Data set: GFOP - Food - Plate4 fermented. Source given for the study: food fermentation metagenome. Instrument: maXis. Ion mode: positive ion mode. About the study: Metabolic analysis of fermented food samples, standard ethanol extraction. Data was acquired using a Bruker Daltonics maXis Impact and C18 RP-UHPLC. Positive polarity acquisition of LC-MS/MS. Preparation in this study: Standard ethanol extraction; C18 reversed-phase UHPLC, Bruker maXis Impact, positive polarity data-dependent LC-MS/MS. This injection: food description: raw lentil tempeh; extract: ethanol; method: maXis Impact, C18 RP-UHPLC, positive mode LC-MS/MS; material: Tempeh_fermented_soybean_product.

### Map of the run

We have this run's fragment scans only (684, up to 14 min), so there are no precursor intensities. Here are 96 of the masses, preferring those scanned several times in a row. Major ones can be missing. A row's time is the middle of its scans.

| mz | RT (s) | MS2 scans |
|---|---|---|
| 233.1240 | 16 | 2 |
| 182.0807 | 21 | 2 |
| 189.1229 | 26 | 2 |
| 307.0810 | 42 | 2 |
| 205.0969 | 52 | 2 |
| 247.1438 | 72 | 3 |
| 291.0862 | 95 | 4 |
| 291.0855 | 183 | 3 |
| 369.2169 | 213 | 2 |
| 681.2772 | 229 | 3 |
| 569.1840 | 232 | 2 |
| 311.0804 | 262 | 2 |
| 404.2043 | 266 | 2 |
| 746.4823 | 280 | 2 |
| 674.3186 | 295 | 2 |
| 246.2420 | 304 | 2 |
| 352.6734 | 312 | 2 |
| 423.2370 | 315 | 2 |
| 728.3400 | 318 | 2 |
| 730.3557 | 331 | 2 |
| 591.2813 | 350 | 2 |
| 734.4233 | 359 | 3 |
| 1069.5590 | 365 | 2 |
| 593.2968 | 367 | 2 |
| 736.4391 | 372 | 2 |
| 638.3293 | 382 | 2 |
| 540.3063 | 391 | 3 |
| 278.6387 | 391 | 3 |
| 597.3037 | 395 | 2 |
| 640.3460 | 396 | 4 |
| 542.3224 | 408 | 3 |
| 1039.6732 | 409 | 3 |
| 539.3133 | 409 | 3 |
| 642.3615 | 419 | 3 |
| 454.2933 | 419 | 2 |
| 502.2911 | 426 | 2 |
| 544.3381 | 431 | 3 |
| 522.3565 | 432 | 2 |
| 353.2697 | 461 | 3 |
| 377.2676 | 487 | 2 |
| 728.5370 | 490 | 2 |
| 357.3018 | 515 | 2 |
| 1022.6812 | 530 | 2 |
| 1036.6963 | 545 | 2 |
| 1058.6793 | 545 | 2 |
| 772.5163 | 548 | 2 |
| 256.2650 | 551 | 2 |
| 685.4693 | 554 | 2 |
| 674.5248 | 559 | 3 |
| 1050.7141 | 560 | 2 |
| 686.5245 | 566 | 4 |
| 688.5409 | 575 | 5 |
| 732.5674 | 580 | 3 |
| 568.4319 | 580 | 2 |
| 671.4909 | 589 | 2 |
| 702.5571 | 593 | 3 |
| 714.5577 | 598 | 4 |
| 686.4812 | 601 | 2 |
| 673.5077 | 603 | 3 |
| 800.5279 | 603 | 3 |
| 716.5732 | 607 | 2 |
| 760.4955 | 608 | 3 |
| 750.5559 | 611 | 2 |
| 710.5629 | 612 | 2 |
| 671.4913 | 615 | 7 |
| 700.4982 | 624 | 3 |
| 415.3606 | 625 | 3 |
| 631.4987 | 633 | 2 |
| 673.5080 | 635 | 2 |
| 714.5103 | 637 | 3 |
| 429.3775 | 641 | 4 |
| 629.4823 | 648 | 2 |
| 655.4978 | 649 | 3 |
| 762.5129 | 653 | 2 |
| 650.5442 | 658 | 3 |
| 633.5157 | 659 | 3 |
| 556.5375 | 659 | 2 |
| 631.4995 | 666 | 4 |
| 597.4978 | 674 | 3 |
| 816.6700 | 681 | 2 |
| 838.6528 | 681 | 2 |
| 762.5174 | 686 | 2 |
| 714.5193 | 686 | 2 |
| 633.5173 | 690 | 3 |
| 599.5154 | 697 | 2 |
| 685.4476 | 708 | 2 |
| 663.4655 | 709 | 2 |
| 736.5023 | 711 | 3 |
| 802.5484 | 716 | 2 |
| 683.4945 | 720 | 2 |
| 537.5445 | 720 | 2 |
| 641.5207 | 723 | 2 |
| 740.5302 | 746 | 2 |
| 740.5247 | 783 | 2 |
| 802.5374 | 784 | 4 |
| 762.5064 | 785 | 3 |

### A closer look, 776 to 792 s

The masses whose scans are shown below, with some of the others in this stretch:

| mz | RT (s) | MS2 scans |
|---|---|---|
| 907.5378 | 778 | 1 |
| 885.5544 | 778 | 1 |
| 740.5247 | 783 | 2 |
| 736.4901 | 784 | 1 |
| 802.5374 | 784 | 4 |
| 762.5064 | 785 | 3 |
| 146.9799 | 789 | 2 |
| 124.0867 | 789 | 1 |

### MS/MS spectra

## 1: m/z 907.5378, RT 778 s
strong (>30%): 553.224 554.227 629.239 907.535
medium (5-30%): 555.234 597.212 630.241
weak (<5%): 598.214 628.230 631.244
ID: Ion formula probably C55H72N4NaO6+.
Possible structures for C55H72N4O6 [M+Na]+ (probability): Pheophytin-b, C=Cc1c(C)c2cc3nc(c4c5[nH]c(cc6nc(cc1[nH]2)C(C=O)=C6CC)c(C)c5C(=O)C4C(=O)OC)C(CCC(=O)OCC=C(C)CCCC(C)CCCC(C)CCCC(C)C)C3C 0.12; none of these 0.88
Fragment ions: m/z 907.535 C55H72N4NaO6+ (precursor); m/z 597.212 C34H30N4NaO5+

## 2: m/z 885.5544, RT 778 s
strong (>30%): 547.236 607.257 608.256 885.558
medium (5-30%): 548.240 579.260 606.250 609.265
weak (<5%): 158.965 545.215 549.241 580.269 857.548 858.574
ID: C55H73N4O6+; most likely C55H72N4O6 as [M+H]+. No structure assigned.
Fragment ions: m/z 885.558 C55H73N4O6+ (precursor); m/z 609.265 C35H37N4O6+; m/z 607.257 C35H35N4O6+; m/z 579.260 C34H35N4O5+; m/z 547.236 C33H31N4O4+

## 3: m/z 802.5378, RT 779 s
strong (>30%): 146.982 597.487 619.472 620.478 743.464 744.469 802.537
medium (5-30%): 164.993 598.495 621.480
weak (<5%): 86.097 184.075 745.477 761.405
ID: [M+Na]+ of PC 36:5, C44H78NO8P.
Fragment ions: m/z 802.537 C44H78NNaO8P+ (precursor); m/z 745.477 C41H71NaO8P+; m/z 743.464 C41H69NaO8P+; m/z 146.982 C2H5NaO4P+; m/z 86.097 C5H12N+

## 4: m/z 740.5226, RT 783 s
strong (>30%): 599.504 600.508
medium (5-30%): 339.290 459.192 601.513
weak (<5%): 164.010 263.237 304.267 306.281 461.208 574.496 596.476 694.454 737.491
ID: [M+H]+ of PE 36:4, C41H74NO8P (rule-based lipid annotation). Only the total of carbons and double bonds is known.
Fragment ions: m/z 599.504 C39H67O4+; m/z 596.476 C35H67NO4P+; m/z 339.290 C21H39O3+

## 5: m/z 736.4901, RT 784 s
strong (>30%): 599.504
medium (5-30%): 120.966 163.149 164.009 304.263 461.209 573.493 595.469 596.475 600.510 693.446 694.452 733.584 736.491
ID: C39H72NNaO8P+; most likely C39H72NO8P as [M+Na]+. No structure assigned.
Fragment ions: m/z 736.491 C39H72NNaO8P+ (precursor); m/z 693.446 C37H67NaO8P+; m/z 599.504 C37H68NaO4+; m/z 595.469 C37H64NaO4+; m/z 163.149 C12H19+

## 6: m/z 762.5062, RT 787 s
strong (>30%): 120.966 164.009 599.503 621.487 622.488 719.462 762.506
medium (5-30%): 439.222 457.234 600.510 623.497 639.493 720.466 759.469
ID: Elutes with scan 4, and the two masses fit one molecule, C41H74NO8P, as [M+H]+ there and [M+Na]+ here. That would make the ion C41H74NNaO8P+.
Fragment ions: m/z 762.506 C41H74NNaO8P+ (precursor); m/z 719.462 C39H69NaO8P+

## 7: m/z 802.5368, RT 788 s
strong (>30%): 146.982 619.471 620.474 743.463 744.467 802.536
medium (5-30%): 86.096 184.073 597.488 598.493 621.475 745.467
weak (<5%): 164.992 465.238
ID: [M+Na]+ of PC 36:5, C44H78NO8P.
Fragment ions: m/z 802.536 C44H78NNaO8P+ (precursor); m/z 743.463 C41H69NaO8P+; m/z 164.992 C2H7NaO5P+; m/z 146.982 C2H5NaO4P+; m/z 86.096 C5H12N+

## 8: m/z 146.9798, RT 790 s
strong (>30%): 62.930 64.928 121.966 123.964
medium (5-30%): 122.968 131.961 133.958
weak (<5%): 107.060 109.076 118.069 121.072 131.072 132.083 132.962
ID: Likely inorganic or metal-containing ion.

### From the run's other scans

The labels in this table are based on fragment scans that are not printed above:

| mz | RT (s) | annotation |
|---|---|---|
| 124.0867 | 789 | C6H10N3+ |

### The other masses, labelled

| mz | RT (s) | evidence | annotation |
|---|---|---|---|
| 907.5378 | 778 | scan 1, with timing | probably [M+Na]+ of the molecule that gives 885.5544 (C55H72N4O6) |
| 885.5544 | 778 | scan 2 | probably C55H72N4O6 [M+H]+ |
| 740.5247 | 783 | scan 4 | PE 36:4, C41H74NO8P [M+H]+ |
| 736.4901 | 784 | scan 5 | probably C39H72NO8P [M+Na]+ |
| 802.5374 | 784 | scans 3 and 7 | PC 36:5, C44H78NO8P [M+Na]+ |
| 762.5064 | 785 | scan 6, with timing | probably [M+Na]+ of the molecule that gives 740.5247 (PE 36:4) |
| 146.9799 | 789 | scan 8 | probably an inorganic or metal-containing ion |

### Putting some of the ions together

- At 778 s, 2 masses probably come from one molecule, C55H72N4O6: 885.5544 [M+H]+ and 907.5378 [M+Na]+.
- At 783 s, 2 masses probably come from one molecule, PE 36:4 (C41H74NO8P): 740.5247 [M+H]+ and 762.5064 [M+Na]+.